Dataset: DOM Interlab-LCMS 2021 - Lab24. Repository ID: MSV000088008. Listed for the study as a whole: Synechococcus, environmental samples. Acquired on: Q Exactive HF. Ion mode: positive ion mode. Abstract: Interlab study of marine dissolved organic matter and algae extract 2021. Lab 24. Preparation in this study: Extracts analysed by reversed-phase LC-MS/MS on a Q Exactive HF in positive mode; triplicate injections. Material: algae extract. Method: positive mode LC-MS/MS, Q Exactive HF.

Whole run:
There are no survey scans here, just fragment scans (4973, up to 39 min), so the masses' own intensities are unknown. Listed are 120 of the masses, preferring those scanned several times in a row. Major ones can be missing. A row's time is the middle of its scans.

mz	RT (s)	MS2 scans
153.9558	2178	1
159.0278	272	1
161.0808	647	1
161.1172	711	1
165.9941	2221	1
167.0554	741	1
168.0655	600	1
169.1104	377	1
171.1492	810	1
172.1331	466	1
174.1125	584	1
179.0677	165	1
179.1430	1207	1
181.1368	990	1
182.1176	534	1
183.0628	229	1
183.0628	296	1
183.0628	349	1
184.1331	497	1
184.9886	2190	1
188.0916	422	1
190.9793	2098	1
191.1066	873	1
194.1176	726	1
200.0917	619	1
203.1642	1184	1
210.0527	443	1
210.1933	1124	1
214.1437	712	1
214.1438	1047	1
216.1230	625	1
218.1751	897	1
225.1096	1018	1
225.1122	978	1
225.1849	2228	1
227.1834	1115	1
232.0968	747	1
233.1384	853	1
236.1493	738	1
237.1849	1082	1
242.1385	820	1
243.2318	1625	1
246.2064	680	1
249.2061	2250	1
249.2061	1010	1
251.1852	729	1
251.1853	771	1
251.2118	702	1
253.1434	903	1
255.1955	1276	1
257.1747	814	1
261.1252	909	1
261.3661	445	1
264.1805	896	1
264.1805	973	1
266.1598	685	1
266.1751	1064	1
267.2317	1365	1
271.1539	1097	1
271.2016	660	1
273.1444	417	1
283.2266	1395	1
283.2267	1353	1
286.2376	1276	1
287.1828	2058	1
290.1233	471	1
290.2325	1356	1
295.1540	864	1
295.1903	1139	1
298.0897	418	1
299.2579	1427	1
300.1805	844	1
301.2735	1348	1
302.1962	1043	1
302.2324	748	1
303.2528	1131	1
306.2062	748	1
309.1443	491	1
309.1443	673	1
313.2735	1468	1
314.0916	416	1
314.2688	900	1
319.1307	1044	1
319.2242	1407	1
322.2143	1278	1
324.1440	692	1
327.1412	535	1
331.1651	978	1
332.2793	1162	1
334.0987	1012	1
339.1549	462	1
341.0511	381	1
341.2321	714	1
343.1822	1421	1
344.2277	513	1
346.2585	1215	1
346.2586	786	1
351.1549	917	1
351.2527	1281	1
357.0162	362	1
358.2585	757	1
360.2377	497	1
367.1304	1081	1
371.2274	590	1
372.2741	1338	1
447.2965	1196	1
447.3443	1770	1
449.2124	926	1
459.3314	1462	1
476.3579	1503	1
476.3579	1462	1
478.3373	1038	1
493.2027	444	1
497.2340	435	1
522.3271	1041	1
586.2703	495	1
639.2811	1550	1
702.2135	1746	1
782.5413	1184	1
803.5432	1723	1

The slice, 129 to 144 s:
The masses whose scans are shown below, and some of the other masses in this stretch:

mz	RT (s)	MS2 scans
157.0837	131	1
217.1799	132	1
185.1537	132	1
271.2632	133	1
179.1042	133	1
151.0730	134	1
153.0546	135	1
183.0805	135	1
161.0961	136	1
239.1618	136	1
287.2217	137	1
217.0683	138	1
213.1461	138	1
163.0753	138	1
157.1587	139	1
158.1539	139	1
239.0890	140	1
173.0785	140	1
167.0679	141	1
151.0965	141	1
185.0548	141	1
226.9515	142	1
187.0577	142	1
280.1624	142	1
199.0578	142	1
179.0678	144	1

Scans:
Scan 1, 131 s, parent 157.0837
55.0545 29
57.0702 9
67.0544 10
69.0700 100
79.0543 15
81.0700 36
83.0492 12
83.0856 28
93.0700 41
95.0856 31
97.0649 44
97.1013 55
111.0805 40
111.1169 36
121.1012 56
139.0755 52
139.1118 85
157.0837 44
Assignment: C6H14NaO3+; most likely C6H14O3 as [M+Na]+. No structure assigned.

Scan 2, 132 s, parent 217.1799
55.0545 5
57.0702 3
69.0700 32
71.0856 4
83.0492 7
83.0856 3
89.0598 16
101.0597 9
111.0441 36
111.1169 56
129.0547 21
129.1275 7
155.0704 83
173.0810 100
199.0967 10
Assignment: C12H25O3+; most likely C12H24O3 as [M+H]+. No structure assigned.

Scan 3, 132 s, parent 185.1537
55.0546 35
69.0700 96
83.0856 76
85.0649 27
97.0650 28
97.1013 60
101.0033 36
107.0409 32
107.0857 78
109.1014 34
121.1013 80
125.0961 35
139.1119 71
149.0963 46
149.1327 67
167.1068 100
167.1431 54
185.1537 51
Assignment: Ion formula C11H21O2+; adduct and structure open. Confidence 1.00.
Peak assignments: m/z 185.1537 C11H21O2+ precursor; m/z 167.1431 C11H19O+ (loss of H2O); m/z 149.1327 C11H17+ (loss of 2 H2O); m/z 139.1119 C9H15O+ (loss of C2H6O); m/z 125.0961 C8H13O+ (loss of C3H8O); m/z 109.1014 C8H13+ (loss of C3H8O2); m/z 107.0857 C8H11+; m/z 97.1013 C7H13+ (loss of C4H8O2); m/z 97.0650 C6H9O+ (loss of C5H12O); m/z 85.0649 C5H9O+; m/z 83.0856 C6H11+; m/z 69.0700 C5H9+; m/z 55.0546 C4H7+

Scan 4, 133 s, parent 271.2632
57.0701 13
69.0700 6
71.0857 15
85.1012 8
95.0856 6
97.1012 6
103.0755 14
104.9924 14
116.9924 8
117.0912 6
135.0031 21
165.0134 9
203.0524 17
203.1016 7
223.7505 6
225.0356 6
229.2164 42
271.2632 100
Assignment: C17H35O2+; most likely C17H34O2 as [M+H]+. No structure assigned. This scan alone may not settle the call. Confidence 0.88.
Candidates for C17H34O2 [M+H]+, with the chance of each: Isopropyl myristate, CCCCCCCCCCCCCC(=O)OC(C)C (0.32); other (0.68)
Peak assignments: m/z 271.2632 C17H35O2+ precursor; m/z 229.2164 C14H29O2+ (loss of C3H6); m/z 117.0912 C6H13O2+; m/z 103.0755 C5H11O2+; m/z 97.1012 C7H13+; m/z 95.0856 C7H11+; m/z 85.1012 C6H13+; m/z 71.0857 C5H11+; m/z 69.0700 C5H9+; m/z 57.0701 C4H9+

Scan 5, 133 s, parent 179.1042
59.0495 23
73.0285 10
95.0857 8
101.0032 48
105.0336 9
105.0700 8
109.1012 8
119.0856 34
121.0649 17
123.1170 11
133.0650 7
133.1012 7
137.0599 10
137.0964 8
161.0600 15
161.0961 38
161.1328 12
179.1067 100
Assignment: By mass alone: 137.0964 C9H13O+, 123.1170 C9H15+, 121.0649 C8H9O+, 109.1012 C8H13+, 105.0700 C8H9+, 95.0857 C7H11+, 73.0285 C3H5O2+, 59.0495 C3H7O+. No confident formula. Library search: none.

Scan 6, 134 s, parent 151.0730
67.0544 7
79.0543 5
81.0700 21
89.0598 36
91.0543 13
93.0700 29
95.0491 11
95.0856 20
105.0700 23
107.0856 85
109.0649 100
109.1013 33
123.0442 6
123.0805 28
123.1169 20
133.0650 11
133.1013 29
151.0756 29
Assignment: C9H11O2+; most likely C9H10O2 as [M+H]+. No structure assigned. Confidence 0.78.
Peak assignments: m/z 151.0756 C9H11O2+ precursor; m/z 133.0650 C9H9O+ (loss of H2O); m/z 123.0805 C8H11O+ (loss of CO); m/z 123.0442 C7H7O2+ (loss of C2H4); m/z 109.0649 C7H9O+ (loss of C2H2O); m/z 107.0856 C8H11+ (loss of CO2); m/z 105.0700 C8H9+ (loss of CH2O2); m/z 95.0856 C7H11+ (loss of C2O2); m/z 95.0491 C6H7O+ (loss of C3H4O); m/z 93.0700 C7H9+ (loss of C2H2O2); m/z 91.0543 C7H7+ (loss of C2H4O2); m/z 81.0700 C6H9+ (loss of C3H2O2); m/z 79.0543 C6H7+ (loss of C3H4O2); m/z 67.0544 C5H7+ (loss of C4H4O2)

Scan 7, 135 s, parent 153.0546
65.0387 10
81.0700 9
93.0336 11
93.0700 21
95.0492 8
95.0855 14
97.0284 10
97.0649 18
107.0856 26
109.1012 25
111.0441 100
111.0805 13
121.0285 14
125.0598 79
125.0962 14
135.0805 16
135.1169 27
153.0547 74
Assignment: C8H9O3+; most likely C8H8O3 as [M+H]+. No structure assigned. Confidence 0.75.
Peak assignments: m/z 153.0547 C8H9O3+ precursor; m/z 125.0598 C7H9O2+ (loss of CO); m/z 121.0285 C7H5O2+ (loss of CH4O); m/z 111.0441 C6H7O2+ (loss of C2H2O); m/z 97.0649 C6H9O+ (loss of C2O2); m/z 97.0284 C5H5O2+ (loss of C3H4O); m/z 95.0492 C6H7O+ (loss of C2H2O2); m/z 93.0336 C6H5O+ (loss of C2H4O2); m/z 81.0700 C6H9+ (loss of C2O3); m/z 65.0387 C5H5+ (loss of C3H4O3)

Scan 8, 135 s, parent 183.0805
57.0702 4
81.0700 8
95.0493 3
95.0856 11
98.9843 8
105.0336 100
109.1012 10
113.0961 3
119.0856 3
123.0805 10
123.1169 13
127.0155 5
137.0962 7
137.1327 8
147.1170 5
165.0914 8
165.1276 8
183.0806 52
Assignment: Tentatively Benzophenone, O=C(c1ccccc1)c1ccccc1 or a related isomer (C13H10O, [M+H]+). Confidence 0.50.
Candidates for C13H10O [M+H]+, with the chance of each: Benzophenone, O=C(c1ccccc1)c1ccccc1 (0.36); other (0.64)
Peak assignments: m/z 183.0806 C13H11O+ precursor; m/z 105.0336 C7H5O+ (loss of C6H6)

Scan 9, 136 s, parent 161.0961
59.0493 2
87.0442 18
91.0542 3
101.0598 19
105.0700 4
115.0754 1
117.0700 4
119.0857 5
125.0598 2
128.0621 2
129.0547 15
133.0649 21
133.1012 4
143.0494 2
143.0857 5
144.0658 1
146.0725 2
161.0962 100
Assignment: Ion formula C11H13O+; adduct and structure open.

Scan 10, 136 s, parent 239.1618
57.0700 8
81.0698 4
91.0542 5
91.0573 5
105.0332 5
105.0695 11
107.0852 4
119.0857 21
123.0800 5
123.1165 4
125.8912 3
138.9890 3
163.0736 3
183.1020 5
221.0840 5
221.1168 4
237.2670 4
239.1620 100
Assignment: C12H24NaO3+; most likely C12H24O3 as [M+Na]+. No structure assigned. Another ion of the same compound would help confirm this. Confidence 0.74.
Peak assignments: m/z 239.1620 C12H24NaO3+ precursor; m/z 123.1165 C9H15+; m/z 123.0800 C8H11O+; m/z 119.0857 C9H11+; m/z 107.0852 C8H11+; m/z 105.0695 C8H9+; m/z 91.0542 C7H7+; m/z 81.0698 C6H9+; m/z 57.0700 C4H9+

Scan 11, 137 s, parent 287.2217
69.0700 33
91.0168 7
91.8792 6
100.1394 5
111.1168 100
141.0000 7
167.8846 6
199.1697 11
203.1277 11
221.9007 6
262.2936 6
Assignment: Likely 2,2,4-Trimethyl-1,3-pentadienol diisobutyrate, CC(C)C(=O)OCC(C)(C)C(OC(=O)C(C)C)C(C)C or a close isomer (C16H30O4, [M+H]+). Confidence 0.71.
Candidates for C16H30O4 [M+H]+, with the chance of each: 2,2,4-Trimethyl-1,3-pentadienol diisobutyrate, CC(C)C(=O)OCC(C)(C)C(OC(=O)C(C)C)C(C)C (0.44); other (0.56)
Peak assignments: m/z 203.1277 C10H19O4+ (loss of C6H12); m/z 199.1697 C12H23O2+ (loss of C4H8O2); m/z 111.1168 C8H15+; m/z 69.0700 C5H9+

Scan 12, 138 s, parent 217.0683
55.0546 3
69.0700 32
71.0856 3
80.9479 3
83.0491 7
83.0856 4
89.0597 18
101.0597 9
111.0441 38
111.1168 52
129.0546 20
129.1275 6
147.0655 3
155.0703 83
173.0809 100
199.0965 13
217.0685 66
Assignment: Tentative composition C7H14NaO6+. Another ion of the same compound would help confirm this.

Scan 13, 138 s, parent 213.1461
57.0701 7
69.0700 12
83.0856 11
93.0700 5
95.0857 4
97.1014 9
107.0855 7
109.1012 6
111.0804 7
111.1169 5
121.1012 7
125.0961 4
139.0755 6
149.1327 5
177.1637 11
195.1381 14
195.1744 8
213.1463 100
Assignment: C10H22NaO3+; most likely C10H22O3 as [M+Na]+. No structure assigned. Another ion of the same compound would help confirm this. Confidence 0.86.
Peak assignments: m/z 213.1463 C10H22NaO3+ precursor; m/z 125.0961 C8H13O+; m/z 111.1169 C8H15+; m/z 111.0804 C7H11O+; m/z 109.1012 C8H13+; m/z 107.0855 C8H11+; m/z 97.1014 C7H13+; m/z 95.0857 C7H11+; m/z 93.0700 C7H9+; m/z 83.0856 C6H11+; m/z 69.0700 C5H9+; m/z 57.0701 C4H9+

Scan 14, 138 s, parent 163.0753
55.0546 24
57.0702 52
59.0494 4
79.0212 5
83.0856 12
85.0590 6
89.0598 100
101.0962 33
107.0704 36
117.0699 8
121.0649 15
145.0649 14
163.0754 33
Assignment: Ion formula C10H11O2+; adduct and structure open.

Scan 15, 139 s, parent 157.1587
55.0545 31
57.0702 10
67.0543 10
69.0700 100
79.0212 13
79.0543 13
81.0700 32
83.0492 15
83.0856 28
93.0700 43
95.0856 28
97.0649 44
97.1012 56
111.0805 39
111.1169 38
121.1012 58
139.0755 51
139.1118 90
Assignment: C10H21O+; most likely C10H20O as [M+H]+. No structure assigned.

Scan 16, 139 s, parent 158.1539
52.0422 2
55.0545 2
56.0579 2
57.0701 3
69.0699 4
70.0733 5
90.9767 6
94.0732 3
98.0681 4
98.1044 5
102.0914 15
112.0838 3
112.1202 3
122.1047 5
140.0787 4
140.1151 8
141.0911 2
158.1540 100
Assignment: C9H20NO+; most likely C9H19NO as [M+H]+. No structure assigned.

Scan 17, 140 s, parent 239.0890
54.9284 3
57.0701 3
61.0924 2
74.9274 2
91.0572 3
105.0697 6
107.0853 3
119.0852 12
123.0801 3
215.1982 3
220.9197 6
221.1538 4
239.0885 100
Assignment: Tentatively Lactone G (AA-DEG), O=C1CCCCC(=O)OCCOCCO1 (C10H16O5, [M+Na]+). Another ion of the same compound would help confirm this. Confidence 0.60.
Peak assignments: m/z 239.0885 C10H16NaO5+ precursor; m/z 123.0801 C8H11O+; m/z 119.0852 C9H11+; m/z 107.0853 C8H11+; m/z 105.0697 C8H9+; m/z 57.0701 C4H9+

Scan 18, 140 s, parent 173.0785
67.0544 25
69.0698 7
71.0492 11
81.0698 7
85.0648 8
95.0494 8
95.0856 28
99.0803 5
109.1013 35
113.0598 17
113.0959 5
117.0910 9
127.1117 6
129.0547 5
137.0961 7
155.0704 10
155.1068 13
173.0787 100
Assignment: C6H14NaO4+; most likely C6H14O4 as [M+Na]+. No structure assigned. Confidence 0.73.
Peak assignments: m/z 173.0787 C6H14NaO4+ precursor; m/z 113.0598 C6H9O2+; m/z 99.0803 C6H11O+; m/z 95.0494 C6H7O+; m/z 85.0648 C5H9O+; m/z 81.0698 C6H9+; m/z 71.0492 C4H7O+; m/z 69.0698 C5H9+; m/z 67.0544 C5H7+

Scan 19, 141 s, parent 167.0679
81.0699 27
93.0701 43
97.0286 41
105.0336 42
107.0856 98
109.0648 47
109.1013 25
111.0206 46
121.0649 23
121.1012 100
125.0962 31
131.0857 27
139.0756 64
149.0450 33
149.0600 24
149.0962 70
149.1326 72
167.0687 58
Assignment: By mass alone: 97.0286 C5H5O2+, 81.0699 C6H9+. No confident formula. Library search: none.

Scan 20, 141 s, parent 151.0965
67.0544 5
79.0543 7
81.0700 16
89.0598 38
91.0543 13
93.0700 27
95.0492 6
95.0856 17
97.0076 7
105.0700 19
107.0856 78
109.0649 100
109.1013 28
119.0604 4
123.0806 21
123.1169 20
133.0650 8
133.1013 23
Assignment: C6H15O4+; most likely C6H14O4 as [M+H]+. No structure assigned. Much of the strong signal is not assigned to this ion.

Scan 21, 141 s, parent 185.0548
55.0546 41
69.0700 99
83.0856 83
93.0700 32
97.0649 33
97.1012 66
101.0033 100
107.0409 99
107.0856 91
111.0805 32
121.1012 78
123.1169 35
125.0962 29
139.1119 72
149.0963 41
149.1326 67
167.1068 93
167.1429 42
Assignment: By mass alone: 55.0546 C4H7+. No confident formula. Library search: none.

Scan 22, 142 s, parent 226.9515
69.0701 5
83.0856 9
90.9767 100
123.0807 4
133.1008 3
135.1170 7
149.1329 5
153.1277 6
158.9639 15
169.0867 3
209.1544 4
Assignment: Likely salt cluster ion. This scan alone may not settle the call. Confidence 0.95.

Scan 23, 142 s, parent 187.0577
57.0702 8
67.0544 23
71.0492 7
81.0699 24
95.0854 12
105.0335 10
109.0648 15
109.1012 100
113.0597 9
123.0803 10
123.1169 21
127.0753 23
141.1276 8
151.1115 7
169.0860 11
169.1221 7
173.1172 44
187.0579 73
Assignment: Tentative composition C6H12NaO5+. Another ion of the same compound would help confirm this. Much of the strong signal is not assigned to this ion.

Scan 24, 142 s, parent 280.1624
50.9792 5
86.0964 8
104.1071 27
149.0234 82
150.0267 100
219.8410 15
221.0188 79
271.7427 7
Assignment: By mass alone: 104.1071 C5H14NO+, 86.0964 C5H12N+. Often a marker: 104.1071 (choline); isomers are possible. No confident formula. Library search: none.

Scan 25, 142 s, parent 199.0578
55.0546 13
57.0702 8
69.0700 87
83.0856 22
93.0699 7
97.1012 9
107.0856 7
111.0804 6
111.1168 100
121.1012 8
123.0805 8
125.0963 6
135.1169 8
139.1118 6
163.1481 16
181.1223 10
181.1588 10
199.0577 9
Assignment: Tentative composition C7H12NaO5+.

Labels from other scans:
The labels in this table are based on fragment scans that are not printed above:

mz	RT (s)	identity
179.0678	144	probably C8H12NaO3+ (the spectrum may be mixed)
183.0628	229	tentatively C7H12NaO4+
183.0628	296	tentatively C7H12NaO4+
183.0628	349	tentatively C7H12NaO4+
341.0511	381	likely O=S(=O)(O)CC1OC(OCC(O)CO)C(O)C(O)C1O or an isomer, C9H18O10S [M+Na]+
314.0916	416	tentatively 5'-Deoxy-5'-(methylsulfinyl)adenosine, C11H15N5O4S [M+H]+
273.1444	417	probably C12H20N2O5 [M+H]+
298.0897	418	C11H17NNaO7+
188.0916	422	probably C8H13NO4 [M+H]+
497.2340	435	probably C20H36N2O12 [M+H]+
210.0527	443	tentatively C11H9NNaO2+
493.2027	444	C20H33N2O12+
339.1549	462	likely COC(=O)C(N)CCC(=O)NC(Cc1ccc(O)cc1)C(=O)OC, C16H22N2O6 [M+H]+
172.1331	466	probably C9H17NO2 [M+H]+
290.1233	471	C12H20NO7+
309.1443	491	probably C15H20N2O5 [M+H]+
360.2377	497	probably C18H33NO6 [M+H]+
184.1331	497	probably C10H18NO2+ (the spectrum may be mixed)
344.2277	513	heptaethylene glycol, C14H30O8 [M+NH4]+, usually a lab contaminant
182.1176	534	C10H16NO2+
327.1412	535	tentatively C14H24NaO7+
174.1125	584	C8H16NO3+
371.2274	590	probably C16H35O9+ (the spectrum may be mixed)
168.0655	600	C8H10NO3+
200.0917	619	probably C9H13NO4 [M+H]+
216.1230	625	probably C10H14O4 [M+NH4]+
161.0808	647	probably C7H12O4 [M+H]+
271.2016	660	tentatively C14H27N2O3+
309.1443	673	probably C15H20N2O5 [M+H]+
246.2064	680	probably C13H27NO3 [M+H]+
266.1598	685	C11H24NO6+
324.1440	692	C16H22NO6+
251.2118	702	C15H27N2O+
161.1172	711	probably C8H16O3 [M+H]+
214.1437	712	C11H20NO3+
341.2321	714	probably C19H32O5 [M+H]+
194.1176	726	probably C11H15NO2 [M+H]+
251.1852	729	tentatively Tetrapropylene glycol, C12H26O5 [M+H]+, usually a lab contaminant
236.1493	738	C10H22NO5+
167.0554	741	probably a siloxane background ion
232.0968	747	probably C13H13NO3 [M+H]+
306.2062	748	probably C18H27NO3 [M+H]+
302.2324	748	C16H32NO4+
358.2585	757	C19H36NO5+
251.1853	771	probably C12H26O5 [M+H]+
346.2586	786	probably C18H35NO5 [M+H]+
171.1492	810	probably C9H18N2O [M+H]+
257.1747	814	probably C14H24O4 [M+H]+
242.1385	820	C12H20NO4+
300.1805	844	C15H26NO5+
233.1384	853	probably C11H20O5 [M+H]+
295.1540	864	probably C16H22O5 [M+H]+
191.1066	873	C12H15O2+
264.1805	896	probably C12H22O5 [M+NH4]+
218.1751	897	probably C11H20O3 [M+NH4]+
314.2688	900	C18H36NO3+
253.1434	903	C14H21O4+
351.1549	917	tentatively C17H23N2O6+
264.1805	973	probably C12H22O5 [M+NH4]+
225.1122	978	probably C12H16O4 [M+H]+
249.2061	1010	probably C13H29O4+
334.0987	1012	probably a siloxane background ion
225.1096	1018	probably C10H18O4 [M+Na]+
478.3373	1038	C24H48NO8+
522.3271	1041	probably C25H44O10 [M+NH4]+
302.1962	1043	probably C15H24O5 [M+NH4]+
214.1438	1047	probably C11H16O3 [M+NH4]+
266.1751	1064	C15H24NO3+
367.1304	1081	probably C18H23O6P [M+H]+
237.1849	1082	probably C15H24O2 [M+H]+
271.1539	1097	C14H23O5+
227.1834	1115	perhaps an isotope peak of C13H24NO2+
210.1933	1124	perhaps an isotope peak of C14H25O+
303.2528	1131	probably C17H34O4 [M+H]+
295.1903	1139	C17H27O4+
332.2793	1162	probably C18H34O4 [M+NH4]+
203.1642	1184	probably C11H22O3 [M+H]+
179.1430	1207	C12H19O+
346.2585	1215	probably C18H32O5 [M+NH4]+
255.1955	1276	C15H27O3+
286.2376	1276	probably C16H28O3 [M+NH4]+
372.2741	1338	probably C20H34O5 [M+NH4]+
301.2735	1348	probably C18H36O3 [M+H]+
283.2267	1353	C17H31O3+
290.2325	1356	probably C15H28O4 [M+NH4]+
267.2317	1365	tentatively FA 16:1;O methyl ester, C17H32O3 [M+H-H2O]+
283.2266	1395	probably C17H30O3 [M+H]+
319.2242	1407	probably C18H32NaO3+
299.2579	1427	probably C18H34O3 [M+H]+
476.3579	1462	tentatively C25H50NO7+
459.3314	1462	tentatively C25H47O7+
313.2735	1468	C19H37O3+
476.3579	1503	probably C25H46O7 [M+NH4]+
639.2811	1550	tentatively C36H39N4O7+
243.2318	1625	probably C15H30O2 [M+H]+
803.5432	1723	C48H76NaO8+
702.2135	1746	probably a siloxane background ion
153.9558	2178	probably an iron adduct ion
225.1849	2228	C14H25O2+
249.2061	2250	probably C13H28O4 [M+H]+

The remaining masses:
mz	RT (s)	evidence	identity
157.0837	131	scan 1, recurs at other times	probably C6H14O3 [M+Na]+ (perhaps background, or a peak's tail)
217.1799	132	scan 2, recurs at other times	probably C12H24O3 [M+H]+ (perhaps background, or a peak's tail)
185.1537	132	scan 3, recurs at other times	C11H21O2+ (perhaps background, or a peak's tail)
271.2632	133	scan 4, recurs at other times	probably C17H34O2 [M+H]+ (perhaps background, or a peak's tail)
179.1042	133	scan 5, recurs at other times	not assigned (perhaps background, or a peak's tail)
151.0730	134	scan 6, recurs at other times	probably C9H10O2 [M+H]+ (perhaps background, or a peak's tail)
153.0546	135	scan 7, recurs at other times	probably C8H8O3 [M+H]+ (perhaps background, or a peak's tail)
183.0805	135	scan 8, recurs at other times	tentatively Benzophenone or an isomer, C13H10O [M+H]+, usually a lab contaminant (perhaps background, or a peak's tail)
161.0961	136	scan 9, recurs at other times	probably C11H13O+ (perhaps background, or a peak's tail)
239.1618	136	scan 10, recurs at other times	probably C12H24O3 [M+Na]+ (perhaps background, or a peak's tail)
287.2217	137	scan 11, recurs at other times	likely 2,2,4-Trimethyl-1,3-pentadienol diisobutyrate or an isomer, C16H30O4 [M+H]+, usually a lab contaminant (perhaps background, or a peak's tail)
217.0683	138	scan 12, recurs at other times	tentatively C7H14NaO6+ (perhaps background, or a peak's tail)
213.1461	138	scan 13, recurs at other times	probably C10H22O3 [M+Na]+ (perhaps background, or a peak's tail)
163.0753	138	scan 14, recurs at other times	probably C10H11O2+ (perhaps background, or a peak's tail)
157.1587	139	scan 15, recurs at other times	probably C10H20O [M+H]+ (perhaps background, or a peak's tail)
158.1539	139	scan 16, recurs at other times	probably C9H19NO [M+H]+ (perhaps background, or a peak's tail)
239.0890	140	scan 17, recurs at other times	tentatively Lactone G (AA-DEG), C10H16O5 [M+Na]+, usually a lab contaminant (perhaps background, or a peak's tail)
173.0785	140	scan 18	probably C6H14O4 [M+Na]+
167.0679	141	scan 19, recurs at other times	not assigned (perhaps background, or a peak's tail)
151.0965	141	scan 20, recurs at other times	probably C6H14O4 [M+H]+ (the spectrum may be mixed) (perhaps background, or a peak's tail)
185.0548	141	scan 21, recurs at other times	not assigned (perhaps background, or a peak's tail)
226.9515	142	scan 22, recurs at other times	probably a salt cluster ion (perhaps background, or a peak's tail)
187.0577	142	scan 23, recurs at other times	tentatively C6H12NaO5+ (the spectrum may be mixed) (perhaps background, or a peak's tail)
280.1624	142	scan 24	not assigned
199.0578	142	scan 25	tentatively C7H12NaO5+
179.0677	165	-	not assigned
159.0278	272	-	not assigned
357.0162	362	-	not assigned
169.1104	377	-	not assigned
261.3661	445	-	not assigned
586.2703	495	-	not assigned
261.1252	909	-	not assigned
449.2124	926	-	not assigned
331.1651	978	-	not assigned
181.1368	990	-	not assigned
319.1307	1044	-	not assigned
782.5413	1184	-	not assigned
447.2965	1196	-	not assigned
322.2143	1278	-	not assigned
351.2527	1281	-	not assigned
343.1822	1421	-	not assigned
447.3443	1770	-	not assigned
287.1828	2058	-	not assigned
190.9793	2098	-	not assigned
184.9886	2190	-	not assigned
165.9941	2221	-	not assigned